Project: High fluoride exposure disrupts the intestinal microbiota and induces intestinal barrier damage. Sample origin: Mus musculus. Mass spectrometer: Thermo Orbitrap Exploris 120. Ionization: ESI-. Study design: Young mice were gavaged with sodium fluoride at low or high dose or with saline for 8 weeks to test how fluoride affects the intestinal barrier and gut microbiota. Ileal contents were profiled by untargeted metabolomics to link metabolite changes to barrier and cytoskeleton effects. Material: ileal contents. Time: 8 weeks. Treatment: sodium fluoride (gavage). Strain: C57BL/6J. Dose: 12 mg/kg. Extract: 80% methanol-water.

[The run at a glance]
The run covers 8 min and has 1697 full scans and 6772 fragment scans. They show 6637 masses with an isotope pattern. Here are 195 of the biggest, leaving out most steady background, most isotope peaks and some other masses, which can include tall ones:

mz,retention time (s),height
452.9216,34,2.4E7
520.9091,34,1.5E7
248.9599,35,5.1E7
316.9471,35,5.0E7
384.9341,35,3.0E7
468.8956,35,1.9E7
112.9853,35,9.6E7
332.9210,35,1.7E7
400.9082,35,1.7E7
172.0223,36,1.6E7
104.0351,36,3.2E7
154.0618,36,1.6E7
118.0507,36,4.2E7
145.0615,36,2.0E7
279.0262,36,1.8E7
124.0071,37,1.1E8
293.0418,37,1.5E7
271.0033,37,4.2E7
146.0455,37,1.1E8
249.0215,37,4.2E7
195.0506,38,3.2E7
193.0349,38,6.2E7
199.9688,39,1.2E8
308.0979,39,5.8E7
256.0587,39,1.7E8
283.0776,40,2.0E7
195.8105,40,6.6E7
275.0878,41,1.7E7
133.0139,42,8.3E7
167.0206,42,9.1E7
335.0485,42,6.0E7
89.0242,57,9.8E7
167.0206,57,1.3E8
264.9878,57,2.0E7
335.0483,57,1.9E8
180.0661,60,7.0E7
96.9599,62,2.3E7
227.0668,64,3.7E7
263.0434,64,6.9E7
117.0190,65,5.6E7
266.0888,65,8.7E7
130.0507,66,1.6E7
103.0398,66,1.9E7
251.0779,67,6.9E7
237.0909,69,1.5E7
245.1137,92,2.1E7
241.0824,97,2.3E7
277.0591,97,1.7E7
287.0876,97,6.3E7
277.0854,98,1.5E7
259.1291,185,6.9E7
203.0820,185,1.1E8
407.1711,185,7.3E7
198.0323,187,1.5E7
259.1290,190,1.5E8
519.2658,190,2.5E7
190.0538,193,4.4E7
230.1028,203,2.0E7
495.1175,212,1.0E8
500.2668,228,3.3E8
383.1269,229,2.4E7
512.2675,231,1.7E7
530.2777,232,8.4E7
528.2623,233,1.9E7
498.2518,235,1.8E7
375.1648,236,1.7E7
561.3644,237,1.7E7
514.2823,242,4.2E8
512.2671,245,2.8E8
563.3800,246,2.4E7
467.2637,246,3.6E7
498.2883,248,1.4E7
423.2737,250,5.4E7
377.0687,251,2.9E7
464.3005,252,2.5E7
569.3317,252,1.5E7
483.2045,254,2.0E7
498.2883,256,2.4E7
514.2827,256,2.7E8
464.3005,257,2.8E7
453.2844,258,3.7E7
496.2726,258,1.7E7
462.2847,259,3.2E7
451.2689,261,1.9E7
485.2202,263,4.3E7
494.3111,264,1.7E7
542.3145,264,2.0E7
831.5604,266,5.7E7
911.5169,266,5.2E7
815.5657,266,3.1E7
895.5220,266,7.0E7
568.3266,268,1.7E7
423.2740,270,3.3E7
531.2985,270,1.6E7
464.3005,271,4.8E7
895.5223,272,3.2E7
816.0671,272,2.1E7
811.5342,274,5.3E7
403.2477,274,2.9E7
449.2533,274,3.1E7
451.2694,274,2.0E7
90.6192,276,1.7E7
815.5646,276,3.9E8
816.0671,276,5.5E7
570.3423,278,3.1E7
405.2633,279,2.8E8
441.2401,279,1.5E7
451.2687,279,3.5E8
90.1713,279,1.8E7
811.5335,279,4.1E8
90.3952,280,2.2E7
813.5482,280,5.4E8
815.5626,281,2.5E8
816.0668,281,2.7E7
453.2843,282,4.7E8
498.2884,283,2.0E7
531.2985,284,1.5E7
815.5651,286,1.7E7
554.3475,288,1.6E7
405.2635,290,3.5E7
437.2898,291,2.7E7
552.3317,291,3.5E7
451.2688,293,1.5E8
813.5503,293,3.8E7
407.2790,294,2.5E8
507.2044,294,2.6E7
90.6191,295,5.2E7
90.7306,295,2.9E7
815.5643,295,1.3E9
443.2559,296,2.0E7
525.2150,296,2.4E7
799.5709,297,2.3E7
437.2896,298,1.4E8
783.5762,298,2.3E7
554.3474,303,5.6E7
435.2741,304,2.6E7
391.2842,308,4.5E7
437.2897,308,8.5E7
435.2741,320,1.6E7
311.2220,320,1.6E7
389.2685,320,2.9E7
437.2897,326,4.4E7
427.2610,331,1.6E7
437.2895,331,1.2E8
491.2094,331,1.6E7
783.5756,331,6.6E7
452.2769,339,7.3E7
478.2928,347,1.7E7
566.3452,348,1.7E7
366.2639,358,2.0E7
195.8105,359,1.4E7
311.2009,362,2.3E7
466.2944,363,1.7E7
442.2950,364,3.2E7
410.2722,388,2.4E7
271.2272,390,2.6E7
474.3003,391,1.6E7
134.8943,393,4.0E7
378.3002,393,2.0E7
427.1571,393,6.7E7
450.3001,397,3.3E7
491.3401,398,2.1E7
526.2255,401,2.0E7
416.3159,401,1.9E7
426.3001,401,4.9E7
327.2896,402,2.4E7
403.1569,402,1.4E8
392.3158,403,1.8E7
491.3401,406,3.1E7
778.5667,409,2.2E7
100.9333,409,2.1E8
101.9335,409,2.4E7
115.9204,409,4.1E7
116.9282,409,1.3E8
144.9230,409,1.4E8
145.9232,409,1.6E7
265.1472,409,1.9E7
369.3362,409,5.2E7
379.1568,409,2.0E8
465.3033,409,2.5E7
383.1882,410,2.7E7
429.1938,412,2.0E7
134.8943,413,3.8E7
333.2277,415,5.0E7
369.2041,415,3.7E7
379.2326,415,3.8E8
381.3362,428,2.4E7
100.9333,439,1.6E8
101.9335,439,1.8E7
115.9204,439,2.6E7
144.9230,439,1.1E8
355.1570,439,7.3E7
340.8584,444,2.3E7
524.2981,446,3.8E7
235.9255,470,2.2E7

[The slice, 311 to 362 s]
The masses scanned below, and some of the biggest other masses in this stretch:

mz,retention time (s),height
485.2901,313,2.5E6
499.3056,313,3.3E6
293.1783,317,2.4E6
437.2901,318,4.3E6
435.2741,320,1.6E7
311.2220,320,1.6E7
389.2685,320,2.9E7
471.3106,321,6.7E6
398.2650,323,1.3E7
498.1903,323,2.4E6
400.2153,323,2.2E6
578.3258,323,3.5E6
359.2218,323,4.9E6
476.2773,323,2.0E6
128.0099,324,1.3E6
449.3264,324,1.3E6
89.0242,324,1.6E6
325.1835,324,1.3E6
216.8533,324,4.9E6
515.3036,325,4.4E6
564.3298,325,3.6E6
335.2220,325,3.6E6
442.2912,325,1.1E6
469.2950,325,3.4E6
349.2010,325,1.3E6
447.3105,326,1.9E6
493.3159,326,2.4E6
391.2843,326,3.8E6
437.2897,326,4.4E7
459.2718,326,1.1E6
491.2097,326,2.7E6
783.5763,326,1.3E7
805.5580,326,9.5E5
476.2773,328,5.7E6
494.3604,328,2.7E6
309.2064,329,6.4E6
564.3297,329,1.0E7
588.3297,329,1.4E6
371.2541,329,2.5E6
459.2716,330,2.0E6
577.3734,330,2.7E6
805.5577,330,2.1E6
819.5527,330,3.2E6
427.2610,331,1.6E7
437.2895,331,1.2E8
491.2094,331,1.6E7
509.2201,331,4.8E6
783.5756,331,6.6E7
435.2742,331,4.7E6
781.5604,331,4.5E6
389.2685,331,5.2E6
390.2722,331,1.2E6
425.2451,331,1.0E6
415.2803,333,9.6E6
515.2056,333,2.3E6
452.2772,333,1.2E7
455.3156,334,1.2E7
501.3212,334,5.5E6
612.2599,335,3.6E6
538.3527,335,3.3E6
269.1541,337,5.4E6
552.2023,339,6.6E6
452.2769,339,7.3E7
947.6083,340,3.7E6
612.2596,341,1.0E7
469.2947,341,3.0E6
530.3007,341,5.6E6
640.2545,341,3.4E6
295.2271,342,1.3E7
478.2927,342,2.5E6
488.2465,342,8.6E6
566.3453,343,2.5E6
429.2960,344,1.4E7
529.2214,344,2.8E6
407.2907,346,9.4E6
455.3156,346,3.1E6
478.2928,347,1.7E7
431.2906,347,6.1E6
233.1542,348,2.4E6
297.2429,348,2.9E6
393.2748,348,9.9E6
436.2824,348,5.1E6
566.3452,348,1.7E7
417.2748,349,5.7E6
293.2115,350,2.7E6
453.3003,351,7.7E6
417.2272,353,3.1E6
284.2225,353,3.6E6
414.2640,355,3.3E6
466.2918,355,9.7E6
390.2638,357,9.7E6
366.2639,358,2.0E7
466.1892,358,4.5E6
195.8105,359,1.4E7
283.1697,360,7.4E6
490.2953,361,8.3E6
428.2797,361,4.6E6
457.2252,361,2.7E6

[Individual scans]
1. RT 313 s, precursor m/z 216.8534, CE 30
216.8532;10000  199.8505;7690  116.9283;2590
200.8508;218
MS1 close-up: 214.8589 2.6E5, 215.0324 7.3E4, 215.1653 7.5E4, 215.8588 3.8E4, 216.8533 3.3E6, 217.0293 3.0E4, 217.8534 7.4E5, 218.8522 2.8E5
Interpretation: Reads as inorganic or metal-containing ion. Estimated probability 0.80.

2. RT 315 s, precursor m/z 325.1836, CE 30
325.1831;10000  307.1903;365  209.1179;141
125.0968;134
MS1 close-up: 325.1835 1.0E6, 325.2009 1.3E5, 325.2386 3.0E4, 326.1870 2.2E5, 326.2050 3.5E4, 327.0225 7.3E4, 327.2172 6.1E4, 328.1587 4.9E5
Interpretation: Tentative composition C18H29O3S-. A better scan would help confirm this.

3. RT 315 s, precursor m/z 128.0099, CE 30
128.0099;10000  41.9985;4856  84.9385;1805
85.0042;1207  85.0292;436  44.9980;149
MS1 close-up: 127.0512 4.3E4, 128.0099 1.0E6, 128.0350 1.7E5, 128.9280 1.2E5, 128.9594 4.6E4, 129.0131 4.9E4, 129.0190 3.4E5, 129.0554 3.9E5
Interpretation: Ion formula C3H2N3O3-; adduct and structure open. Estimated probability 1.00.
Peak formulas, by exact mass: 41.9985 = CNO- | 85.0042 = C2HN2O2- | 128.0099 = C3H2N3O3- (precursor)

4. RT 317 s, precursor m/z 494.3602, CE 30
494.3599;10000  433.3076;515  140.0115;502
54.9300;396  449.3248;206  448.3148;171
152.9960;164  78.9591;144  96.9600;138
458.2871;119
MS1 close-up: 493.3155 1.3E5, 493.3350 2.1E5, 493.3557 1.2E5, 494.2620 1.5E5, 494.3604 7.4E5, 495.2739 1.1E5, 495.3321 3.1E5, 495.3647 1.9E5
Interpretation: Tentative composition C25H53NO6P-. A better scan would help confirm this.

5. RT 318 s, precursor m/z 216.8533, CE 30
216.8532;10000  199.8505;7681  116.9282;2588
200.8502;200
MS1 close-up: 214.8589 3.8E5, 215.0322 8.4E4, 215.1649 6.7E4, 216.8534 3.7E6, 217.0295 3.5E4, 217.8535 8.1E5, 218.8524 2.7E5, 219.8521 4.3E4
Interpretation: Reads as inorganic or metal-containing ion. Estimated probability 0.80.

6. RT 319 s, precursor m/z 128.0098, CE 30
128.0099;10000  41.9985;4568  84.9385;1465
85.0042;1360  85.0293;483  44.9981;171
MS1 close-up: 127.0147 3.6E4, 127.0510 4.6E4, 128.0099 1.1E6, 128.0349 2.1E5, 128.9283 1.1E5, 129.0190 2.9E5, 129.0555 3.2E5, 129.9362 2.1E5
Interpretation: Ion formula C3H2N3O3-; adduct and structure open. Estimated probability 1.00.
Peak formulas, by exact mass: 41.9985 = CNO- | 85.0042 = C2HN2O2- | 128.0099 = C3H2N3O3- (precursor)

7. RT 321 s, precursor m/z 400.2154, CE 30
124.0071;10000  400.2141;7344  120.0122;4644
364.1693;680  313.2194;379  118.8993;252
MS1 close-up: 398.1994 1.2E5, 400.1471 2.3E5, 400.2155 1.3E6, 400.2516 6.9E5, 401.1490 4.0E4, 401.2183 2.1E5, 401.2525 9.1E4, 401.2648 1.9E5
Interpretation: Tentative composition C20H34NO5S-. Estimated probability 0.78.
Peak formulas, by exact mass: 120.0122 = C3H6NO2S- | 124.0071 = C2H6NO3S- | 400.2141 = C20H34NO5S- (precursor)

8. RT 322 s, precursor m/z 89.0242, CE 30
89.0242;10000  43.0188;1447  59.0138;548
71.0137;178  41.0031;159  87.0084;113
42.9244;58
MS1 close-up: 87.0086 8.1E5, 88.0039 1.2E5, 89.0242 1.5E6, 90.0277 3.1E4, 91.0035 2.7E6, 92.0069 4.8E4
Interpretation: Ion formula C3H5O3-; adduct and structure open. Estimated probability 1.00.
Peak formulas, by exact mass: 41.0031 = C2HO- | 43.0188 = C2H3O- | 59.0138 = C2H3O2- | 71.0137 = C3H3O2- | 89.0242 = C3H5O3- (precursor)

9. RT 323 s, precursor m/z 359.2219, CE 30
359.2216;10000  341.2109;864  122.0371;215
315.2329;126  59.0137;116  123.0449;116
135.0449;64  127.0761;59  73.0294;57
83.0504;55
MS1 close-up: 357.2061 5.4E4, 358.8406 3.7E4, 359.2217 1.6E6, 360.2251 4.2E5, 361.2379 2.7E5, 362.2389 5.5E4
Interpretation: Likely formula C22H32O4 ([M-H]-, ion C22H31O4-). Estimated probability 0.98.
Peak formulas, by exact mass: 59.0137 = C2H3O2- | 73.0294 = C3H5O2- | 83.0504 = C5H7O- | 122.0371 = C7H6O2-• | 123.0449 = C7H7O2- | 127.0761 = C7H11O2- | 135.0449 = C8H7O2- | 315.2329 = C21H31O2- | 341.2109 = C22H29O3- | 359.2216 = C22H31O4- (precursor)

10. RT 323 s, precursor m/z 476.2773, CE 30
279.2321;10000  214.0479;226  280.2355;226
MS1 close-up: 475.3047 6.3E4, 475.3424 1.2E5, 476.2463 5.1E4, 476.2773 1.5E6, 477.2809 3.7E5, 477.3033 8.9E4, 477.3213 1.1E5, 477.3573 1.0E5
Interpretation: Likely formula C23H44NO7P ([M-H]-, ion C23H43NO7P-). Estimated probability 1.00.
Peak formulas, by exact mass: 279.2321 = C18H31O2-

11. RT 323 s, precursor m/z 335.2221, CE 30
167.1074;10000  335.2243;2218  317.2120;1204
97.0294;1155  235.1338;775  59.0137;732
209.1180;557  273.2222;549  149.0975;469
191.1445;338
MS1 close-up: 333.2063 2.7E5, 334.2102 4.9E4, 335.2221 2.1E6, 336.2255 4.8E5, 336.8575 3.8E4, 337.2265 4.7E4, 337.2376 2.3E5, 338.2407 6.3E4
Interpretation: Ion formula C20H31O4-; adduct and structure open. Estimated probability 1.00.
Peak formulas, by exact mass: 59.0137 = C2H3O2- | 97.0294 = C5H5O2- | 149.0975 = C10H13O- | 167.1074 = C10H15O2- | 209.1180 = C12H17O3- | 235.1338 = C14H19O3- | 273.2222 = C19H29O- | 317.2120 = C20H29O3- | 335.2243 = C20H31O4- (precursor)

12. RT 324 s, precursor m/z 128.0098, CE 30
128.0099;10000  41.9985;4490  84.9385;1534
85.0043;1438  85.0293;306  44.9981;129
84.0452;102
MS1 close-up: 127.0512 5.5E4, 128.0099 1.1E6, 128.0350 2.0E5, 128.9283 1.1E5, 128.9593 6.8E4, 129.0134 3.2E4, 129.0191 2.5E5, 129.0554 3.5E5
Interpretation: Ion formula C3H2N3O3-; adduct and structure open. Estimated probability 1.00.
Peak formulas, by exact mass: 41.9985 = CNO- | 85.0043 = C2HN2O2- | 128.0099 = C3H2N3O3- (precursor)

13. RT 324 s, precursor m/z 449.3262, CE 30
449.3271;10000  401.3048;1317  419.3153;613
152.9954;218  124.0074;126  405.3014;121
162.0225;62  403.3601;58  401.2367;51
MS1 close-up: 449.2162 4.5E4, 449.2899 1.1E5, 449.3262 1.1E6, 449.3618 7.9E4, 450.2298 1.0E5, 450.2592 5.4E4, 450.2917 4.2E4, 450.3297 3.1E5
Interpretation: Likely formula C27H46O5 ([M-H]-, ion C27H45O5-). Estimated probability 0.95.
Peak formulas, by exact mass: 401.3048 = C26H41O3- | 419.3153 = C26H43O4- | 449.3271 = C27H45O5- (precursor)

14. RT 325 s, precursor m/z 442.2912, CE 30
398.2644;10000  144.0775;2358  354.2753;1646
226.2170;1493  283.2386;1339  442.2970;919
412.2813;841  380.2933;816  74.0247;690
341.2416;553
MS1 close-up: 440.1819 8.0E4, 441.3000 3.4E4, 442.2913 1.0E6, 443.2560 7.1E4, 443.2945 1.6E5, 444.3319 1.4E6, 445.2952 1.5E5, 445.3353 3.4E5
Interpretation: Likely formula C22H41N3O6 ([M-H]-, ion C22H40N3O6-). Estimated probability 0.99.
Peak formulas, by exact mass: 74.0247 = C2H4NO2- | 144.0775 = C5H10N3O2- | 226.2170 = C14H28NO- | 283.2386 = C16H31N2O2- | 354.2753 = C19H36N3O3- | 398.2644 = C20H36N3O5- | 412.2813 = C21H38N3O5-

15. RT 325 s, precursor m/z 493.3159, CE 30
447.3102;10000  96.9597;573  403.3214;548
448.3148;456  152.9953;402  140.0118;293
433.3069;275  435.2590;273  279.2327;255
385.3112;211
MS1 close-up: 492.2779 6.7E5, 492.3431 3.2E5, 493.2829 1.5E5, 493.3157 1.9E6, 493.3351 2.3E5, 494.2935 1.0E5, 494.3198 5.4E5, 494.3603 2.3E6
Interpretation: Ion formula C28H45O7-; adduct and structure open. Estimated probability 0.96.
Peak formulas, by exact mass: 403.3214 = C26H43O3- | 447.3102 = C27H43O5-

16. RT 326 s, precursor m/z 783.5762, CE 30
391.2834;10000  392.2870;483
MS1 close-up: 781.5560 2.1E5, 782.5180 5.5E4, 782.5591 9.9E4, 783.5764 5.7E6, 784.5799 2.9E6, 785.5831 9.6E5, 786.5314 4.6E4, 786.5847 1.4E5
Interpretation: Ion formula C48H79O8-; adduct and structure open. Estimated probability 0.98.
Peak formulas, by exact mass: 391.2834 = C24H39O4-

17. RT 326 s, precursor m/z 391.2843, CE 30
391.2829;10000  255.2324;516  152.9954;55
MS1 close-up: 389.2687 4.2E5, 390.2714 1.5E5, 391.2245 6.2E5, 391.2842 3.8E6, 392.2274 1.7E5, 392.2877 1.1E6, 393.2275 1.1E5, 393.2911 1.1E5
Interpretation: Appears at about the same time as scan 16, whose fragments include this mass, so it may be a piece formed before the scan. Going by this scan only: Ion formula C24H39O4-; adduct and structure open. May be an in-source fragment. Estimated probability 1.00.
Peak formulas, by exact mass: 255.2324 = C16H31O2- | 391.2829 = C24H39O4- (precursor)

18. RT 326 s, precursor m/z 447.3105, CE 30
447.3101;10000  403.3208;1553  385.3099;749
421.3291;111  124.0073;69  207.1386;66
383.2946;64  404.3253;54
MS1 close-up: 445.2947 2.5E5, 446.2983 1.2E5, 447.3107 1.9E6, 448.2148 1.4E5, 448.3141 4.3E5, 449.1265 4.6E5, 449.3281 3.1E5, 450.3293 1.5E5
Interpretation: Elutes with scan 15, whose fragments include this mass, so it may be a piece formed before the scan. Without that clue: Ion formula C27H43O5-; adduct and structure open. Estimated probability 1.00.
Peak formulas, by exact mass: 207.1386 = C13H19O2- | 383.2946 = C26H39O2- | 385.3099 = C26H41O2- | 403.3208 = C26H43O3- | 447.3101 = C27H43O5- (precursor)

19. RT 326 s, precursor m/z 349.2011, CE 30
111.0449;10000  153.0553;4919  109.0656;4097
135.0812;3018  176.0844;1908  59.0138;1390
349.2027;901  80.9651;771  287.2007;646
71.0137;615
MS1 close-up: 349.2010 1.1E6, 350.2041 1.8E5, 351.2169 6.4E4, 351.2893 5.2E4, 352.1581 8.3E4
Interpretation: Likely formula C20H30O5 ([M-H]-, ion C20H29O5-). Estimated probability 0.92.
Peak formulas, by exact mass: 59.0138 = C2H3O2- | 71.0137 = C3H3O2- | 109.0656 = C7H9O- | 111.0449 = C6H7O2- | 135.0812 = C9H11O- | 153.0553 = C8H9O3- | 176.0844 = C11H12O2-• | 287.2007 = C19H27O2- | 349.2027 = C20H29O5- (precursor)

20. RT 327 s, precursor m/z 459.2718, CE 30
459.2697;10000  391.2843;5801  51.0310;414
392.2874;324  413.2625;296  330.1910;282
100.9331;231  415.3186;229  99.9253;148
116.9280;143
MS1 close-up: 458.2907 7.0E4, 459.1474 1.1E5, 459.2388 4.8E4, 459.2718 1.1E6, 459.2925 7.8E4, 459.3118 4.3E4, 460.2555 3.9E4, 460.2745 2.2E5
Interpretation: Ion formula C25H40NaO6-; adduct and structure open. This ion alone may not settle the call. Estimated probability 0.98.
Peak formulas, by exact mass: 391.2843 = C24H39O4- | 459.2697 = C25H40NaO6- (precursor)

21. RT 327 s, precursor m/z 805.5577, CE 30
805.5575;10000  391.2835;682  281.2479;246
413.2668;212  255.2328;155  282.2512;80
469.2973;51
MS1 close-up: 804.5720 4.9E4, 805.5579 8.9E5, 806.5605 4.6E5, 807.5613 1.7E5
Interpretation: Ion formula C48H78NaO8-; adduct and structure open. This ion alone may not settle the call. Estimated probability 0.93.
Peak formulas, by exact mass: 255.2328 = C16H31O2- | 281.2479 = C18H33O2- | 391.2835 = C24H39O4- | 413.2668 = C24H38NaO4- | 805.5575 = C48H78NaO8- (precursor)

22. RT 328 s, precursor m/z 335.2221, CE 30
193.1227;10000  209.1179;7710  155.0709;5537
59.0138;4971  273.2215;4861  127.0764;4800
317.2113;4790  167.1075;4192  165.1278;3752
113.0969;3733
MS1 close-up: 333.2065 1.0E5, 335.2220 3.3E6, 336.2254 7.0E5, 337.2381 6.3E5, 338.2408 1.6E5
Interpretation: Ion formula C20H31O4-; adduct and structure open. Estimated probability 1.00. Likely class: Fatty Acyls.
Peak formulas, by exact mass: 59.0138 = C2H3O2- | 113.0969 = C7H13O- | 127.0764 = C7H11O2- | 155.0709 = C8H11O3- | 165.1278 = C11H17O- | 167.1075 = C10H15O2- | 193.1227 = C12H17O2- | 209.1179 = C12H17O3- | 273.2215 = C19H29O- | 317.2113 = C20H29O3-

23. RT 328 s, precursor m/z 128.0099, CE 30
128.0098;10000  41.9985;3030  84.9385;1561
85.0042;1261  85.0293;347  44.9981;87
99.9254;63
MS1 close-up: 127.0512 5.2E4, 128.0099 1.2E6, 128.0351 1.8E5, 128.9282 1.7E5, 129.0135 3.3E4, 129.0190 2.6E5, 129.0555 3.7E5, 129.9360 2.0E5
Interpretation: Ion formula C3H2N3O3-; adduct and structure open. Estimated probability 1.00.
Peak formulas, by exact mass: 41.9985 = CNO- | 85.0042 = C2HN2O2- | 128.0098 = C3H2N3O3- (precursor)

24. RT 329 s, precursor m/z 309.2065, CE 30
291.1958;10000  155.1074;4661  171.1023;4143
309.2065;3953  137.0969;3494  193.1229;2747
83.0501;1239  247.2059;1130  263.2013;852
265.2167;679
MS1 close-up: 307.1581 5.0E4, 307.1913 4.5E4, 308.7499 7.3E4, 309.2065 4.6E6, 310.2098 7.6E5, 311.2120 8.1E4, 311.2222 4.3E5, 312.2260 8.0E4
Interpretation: Ion formula C18H29O4-; adduct and structure open. Estimated probability 1.00.
Peak formulas, by exact mass: 83.0501 = C5H7O- | 137.0969 = C9H13O- | 155.1074 = C9H15O2- | 171.1023 = C9H15O3- | 193.1229 = C12H17O2- | 247.2059 = C17H27O- | 263.2013 = C17H27O2- | 265.2167 = C17H29O2- | 291.1958 = C18H27O3- | 309.2065 = C18H29O4- (precursor)

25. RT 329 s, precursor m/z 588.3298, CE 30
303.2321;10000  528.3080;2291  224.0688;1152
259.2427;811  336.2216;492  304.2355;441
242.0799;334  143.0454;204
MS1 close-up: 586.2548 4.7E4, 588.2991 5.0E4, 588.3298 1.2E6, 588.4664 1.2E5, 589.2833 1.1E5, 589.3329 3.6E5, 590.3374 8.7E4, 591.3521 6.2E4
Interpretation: [M+HCOO]- of LPC 20:4, C28H50NO7P (rule-based lipid annotation).
Peak formulas, by exact mass: 224.0688 = C7H15NO5P- | 259.2427 = C19H31- | 303.2321 = C20H31O2- | 528.3080 = C27H47NO7P-

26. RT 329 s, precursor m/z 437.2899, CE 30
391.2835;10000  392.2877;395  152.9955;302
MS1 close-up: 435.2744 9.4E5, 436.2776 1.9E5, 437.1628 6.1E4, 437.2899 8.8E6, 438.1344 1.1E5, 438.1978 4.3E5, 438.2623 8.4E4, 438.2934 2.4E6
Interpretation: Ion formula C25H41O6-; adduct and structure open. Estimated probability 1.00.
Peak formulas, by exact mass: 391.2835 = C24H39O4-

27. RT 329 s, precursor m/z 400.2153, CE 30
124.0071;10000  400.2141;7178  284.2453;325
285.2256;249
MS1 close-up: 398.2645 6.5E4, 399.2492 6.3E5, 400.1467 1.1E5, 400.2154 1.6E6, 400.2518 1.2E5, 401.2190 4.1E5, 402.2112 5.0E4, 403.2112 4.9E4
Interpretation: Tentative composition C20H34NO5S-. Estimated probability 0.78.
Peak formulas, by exact mass: 124.0071 = C2H6NO3S- | 400.2141 = C20H34NO5S- (precursor)

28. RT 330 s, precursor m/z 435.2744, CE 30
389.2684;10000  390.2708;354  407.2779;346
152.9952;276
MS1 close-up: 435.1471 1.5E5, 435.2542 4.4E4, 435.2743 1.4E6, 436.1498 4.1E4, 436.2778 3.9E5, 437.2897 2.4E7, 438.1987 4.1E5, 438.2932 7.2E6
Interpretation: Ion formula C25H39O6-; adduct and structure open. Estimated probability 0.98.
Peak formulas, by exact mass: 389.2684 = C24H37O4-

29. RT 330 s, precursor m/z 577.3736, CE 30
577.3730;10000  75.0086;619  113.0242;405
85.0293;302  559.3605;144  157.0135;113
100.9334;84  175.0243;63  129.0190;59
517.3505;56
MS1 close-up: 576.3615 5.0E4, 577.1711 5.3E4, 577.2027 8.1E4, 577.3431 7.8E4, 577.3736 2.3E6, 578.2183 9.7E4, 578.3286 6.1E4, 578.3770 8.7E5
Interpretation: Likely formula C33H54O8 ([M-H]-, ion C33H53O8-). Estimated probability 0.96.
Possible structures for C33H54O8 [M-H]- (probability): CC(C)CC(=O)CC(C)C1CCC2C3CCC4CC(OC5OC(C(=O)O)C(O)C(O)C5O)CCC4(C)C3CCC12C, p=5% | CC(CCCC(C)(C)O)C1CCC2C3CC=C4CC(OC5OC(C(=O)O)C(O)C(O)C5O)CCC4(C)C3CCC12C (in silico), p=5% | not listed, p=90%
Peak formulas, by exact mass: 75.0086 = C2H3O3- | 85.0293 = C4H5O2- | 113.0242 = C5H5O3- | 129.0190 = C5H5O4- | 157.0135 = C6H5O5- | 175.0243 = C6H7O6- | 577.3730 = C33H53O8- (precursor)

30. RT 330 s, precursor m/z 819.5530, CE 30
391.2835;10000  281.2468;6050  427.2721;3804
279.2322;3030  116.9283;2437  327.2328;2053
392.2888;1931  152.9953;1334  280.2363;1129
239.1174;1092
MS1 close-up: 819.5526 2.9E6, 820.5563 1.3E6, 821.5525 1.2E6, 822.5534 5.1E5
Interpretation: Ion formula C48H80ClO8-; adduct and structure open. This ion alone may not settle the call. Estimated probability 0.92.
Peak formulas, by exact mass: 152.9953 = C4H6ClO4- | 279.2322 = C18H31O2- | 327.2328 = C22H31O2- | 391.2835 = C24H39O4-

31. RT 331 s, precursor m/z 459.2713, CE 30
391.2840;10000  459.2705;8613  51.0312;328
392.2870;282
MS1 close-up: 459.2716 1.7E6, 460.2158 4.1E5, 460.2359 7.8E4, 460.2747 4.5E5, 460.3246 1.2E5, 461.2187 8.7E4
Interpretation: Appears at about the same time as scan 26, and together they fit one molecule, C24H40O4, as [M+HCOO]- there and [M-H+HCOONa]- here. The ion is then C25H40NaO6-.
Peak formulas, by exact mass: 391.2840 = C24H39O4- | 459.2705 = C25H40NaO6- (precursor)

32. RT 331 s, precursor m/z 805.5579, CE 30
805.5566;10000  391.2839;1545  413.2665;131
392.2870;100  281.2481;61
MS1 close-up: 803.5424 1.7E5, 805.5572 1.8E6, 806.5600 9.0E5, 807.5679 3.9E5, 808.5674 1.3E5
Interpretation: Elutes with scan 26, and the two masses fit one molecule, C24H40O4, as [M+HCOO]- there and [2M+Na-2H]- here. So this ion is probably C48H78NaO8-.
Peak formulas, by exact mass: 391.2839 = C24H39O4- | 413.2665 = C24H38NaO4- | 805.5566 = C48H78NaO8- (precursor)

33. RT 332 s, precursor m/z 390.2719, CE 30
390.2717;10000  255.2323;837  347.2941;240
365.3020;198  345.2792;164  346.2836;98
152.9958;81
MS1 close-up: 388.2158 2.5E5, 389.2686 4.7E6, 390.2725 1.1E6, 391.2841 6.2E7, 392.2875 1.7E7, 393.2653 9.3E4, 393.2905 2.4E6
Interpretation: Ion formula C24H37O4-; adduct and structure open. The selected precursor is its M+1 isotope peak. Estimated probability 0.94.

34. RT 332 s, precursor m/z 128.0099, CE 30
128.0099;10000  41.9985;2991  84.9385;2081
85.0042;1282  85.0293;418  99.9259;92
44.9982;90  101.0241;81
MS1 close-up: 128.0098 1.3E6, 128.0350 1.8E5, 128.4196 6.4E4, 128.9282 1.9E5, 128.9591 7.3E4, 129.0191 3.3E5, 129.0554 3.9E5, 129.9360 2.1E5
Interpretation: Ion formula C3H2N3O3-; adduct and structure open. Estimated probability 1.00.
Peak formulas, by exact mass: 41.9985 = CNO- | 85.0042 = C2HN2O2- | 128.0099 = C3H2N3O3- (precursor)

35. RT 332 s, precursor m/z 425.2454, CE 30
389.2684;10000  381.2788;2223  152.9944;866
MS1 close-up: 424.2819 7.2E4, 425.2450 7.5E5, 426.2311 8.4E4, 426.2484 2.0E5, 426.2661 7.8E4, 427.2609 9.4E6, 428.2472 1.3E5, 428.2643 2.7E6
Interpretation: Ion formula C24H38ClO4-; adduct and structure open. Estimated probability 0.92.
Peak formulas, by exact mass: 389.2684 = C24H37O4-

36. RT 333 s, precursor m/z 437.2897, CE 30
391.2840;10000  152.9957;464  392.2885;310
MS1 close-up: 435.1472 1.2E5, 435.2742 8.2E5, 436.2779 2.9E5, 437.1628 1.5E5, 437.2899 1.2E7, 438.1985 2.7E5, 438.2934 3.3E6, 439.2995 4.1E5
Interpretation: Ion formula C25H41O6-; adduct and structure open. Estimated probability 1.00.
Peak formulas, by exact mass: 391.2840 = C24H39O4-

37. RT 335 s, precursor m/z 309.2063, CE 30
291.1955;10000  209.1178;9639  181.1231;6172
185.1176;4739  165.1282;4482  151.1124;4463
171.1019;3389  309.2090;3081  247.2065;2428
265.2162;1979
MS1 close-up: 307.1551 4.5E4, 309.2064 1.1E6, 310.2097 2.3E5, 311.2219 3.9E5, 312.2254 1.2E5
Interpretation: Ion formula C18H29O4-; adduct and structure open. Estimated probability 1.00.
Peak formulas, by exact mass: 151.1124 = C10H15O- | 165.1282 = C11H17O- | 171.1019 = C9H15O3- | 181.1231 = C11H17O2- | 185.1176 = C10H17O3- | 209.1178 = C12H17O3- | 247.2065 = C17H27O- | 265.2162 = C17H29O2- | 291.1955 = C18H27O3- | 309.2090 = C18H29O4- (precursor)

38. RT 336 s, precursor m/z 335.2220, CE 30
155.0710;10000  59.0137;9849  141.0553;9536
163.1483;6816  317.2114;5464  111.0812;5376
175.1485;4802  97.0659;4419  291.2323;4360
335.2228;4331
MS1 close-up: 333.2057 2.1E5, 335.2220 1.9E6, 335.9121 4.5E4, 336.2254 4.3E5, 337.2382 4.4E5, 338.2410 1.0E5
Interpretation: Ion formula C20H31O4-; adduct and structure open. Estimated probability 1.00. Likely class: Fatty Acyls.
Peak formulas, by exact mass: 59.0137 = C2H3O2- | 97.0659 = C6H9O- | 111.0812 = C7H11O- | 141.0553 = C7H9O3- | 155.0710 = C8H11O3- | 163.1483 = C12H19- | 175.1485 = C13H19- | 291.2323 = C19H31O2- | 317.2114 = C20H29O3- | 335.2228 = C20H31O4- (precursor)

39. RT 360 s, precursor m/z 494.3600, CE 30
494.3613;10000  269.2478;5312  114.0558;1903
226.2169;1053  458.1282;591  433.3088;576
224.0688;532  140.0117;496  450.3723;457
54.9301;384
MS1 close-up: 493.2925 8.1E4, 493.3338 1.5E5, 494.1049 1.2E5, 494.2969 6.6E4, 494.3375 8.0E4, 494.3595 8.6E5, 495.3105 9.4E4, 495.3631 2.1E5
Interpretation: Tentative composition C25H53NO6P-. Estimated probability 0.51.
Peak formulas, by exact mass: 114.0558 = C5H8NO2- | 140.0117 = C2H7NO4P- | 224.0688 = C7H15NO5P- | 226.2169 = C14H28NO- | 269.2478 = C17H33O2- | 433.3088 = C23H46O5P- | 494.3613 = C25H53NO6P- (precursor)

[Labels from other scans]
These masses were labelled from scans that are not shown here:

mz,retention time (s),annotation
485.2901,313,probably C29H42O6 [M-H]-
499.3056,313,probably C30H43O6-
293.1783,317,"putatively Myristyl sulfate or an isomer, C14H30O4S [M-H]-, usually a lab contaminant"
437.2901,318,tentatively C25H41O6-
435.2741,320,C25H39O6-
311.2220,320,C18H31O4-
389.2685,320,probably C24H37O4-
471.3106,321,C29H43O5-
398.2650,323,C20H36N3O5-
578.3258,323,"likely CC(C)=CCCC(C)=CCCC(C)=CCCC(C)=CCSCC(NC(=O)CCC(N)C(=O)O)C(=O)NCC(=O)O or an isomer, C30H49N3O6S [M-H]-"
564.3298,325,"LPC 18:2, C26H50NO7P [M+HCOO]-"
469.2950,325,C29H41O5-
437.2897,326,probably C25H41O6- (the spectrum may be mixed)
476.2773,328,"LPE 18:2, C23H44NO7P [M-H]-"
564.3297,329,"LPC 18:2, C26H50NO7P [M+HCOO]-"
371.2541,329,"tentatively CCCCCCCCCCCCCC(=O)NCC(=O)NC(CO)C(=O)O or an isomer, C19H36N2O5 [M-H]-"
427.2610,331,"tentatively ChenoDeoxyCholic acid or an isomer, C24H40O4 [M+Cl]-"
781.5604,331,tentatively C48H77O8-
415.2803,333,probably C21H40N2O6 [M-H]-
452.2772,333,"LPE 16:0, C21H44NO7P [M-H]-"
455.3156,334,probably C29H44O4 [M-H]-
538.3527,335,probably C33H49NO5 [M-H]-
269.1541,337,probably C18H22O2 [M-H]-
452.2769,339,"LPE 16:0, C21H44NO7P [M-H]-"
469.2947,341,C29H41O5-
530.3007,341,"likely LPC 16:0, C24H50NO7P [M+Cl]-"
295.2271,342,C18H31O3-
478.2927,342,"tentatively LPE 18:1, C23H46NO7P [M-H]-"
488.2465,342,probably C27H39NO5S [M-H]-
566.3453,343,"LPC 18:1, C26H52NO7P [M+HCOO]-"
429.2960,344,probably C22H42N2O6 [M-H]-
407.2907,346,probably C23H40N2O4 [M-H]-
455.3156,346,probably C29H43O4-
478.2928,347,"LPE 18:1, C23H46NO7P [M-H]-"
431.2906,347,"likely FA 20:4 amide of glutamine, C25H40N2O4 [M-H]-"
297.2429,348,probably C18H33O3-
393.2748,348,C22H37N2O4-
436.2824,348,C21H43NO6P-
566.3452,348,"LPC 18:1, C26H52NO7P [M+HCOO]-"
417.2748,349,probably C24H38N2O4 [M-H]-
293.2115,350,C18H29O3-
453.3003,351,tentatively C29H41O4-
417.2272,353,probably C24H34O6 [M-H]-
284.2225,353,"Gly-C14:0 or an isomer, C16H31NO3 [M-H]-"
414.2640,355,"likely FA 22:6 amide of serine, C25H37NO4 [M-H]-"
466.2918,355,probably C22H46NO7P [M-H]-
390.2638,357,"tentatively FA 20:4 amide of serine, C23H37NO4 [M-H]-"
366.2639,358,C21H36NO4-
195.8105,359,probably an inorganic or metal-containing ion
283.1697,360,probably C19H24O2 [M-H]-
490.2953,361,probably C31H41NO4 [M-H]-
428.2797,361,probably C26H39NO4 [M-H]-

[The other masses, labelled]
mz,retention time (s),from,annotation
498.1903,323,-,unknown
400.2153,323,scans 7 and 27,tentatively C20H34NO5S-
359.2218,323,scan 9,probably C22H32O4 [M-H]-
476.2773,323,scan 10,probably C23H44NO7P [M-H]-
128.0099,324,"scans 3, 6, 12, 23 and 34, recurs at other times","C3H2N3O3- (perhaps background, or a peak's tail)"
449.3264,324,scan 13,probably C27H46O5 [M-H]-
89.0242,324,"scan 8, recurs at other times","C3H5O3- (perhaps background, or a peak's tail)"
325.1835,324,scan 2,tentatively C18H29O3S-
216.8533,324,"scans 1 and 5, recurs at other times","probably an inorganic or metal-containing ion (perhaps background, or a peak's tail)"
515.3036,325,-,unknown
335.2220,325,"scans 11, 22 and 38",C20H31O4-
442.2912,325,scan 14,probably C22H41N3O6 [M-H]-
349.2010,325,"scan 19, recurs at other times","probably C20H30O5 [M-H]- (perhaps background, or a peak's tail)"
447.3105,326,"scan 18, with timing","C27H43O5-, probably an in-source fragment of the molecule that gives 493.3159 (C28H45O7-)"
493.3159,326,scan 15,C28H45O7-
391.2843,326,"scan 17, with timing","C24H39O4-, probably an in-source fragment of the molecule that gives 783.5763 (C48H79O8-)"
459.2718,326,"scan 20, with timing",probably [M-H+HCOONa]- of the molecule that gives 437.2897 (C24H40O4)
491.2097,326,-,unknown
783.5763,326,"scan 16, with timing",probably [2M-H]- of the molecule that gives 437.2897 (C24H40O4)
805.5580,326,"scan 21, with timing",probably [2M+Na-2H]- of the molecule that gives 437.2897 (C24H40O4)
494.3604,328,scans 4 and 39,tentatively C25H53NO6P-
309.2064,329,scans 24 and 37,C18H29O4-
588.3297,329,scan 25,"LPC 20:4, C28H50NO7P [M+HCOO]-"
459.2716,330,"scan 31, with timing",probably [M-H+HCOONa]- of the molecule that gives 427.2610 (tentatively ChenoDeoxyCholic acid or an isomer)
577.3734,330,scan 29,probably C33H54O8 [M-H]-
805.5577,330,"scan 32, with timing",probably [2M+Na-2H]- of the molecule that gives 427.2610 (tentatively ChenoDeoxyCholic acid or an isomer)
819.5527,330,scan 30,probably C48H80ClO8-
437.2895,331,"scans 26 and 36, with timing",probably [M+HCOO]- of the molecule that gives 427.2610 (tentatively ChenoDeoxyCholic acid or an isomer)
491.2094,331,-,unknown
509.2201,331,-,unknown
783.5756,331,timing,probably [2M-H]- of the molecule that gives 427.2610 (tentatively ChenoDeoxyCholic acid or an isomer)
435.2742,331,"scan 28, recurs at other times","C25H39O6- (perhaps background, or a peak's tail)"
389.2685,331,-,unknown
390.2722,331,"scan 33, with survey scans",probably an isotope peak of 389.2685
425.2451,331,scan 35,C24H38ClO4-
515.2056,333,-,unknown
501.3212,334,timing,probably [M+HCOO]- of the molecule that gives 455.3156 (C29H44O4)
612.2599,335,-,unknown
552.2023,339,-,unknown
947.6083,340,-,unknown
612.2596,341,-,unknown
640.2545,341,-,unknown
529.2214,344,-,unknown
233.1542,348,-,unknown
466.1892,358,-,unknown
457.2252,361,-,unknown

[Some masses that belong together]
- At 326 s, 4 masses probably come from one molecule, C24H40O4: 437.2897 [M+HCOO]-, 459.2718 [M-H+HCOONa]-, 783.5763 [2M-H]- and 805.5580 [2M+Na-2H]-.
- At 331 s, 5 masses probably come from one molecule, tentatively ChenoDeoxyCholic acid or an isomer (C24H40O4): 427.2610 [M+Cl]-, 437.2895 [M+HCOO]-, 459.2716 [M-H+HCOONa]-, 783.5756 [2M-H]- and 805.5577 [2M+Na-2H]-.
- At 334 s, 2 masses probably come from one molecule, C29H44O4: 455.3156 [M-H]- and 501.3212 [M+HCOO]-.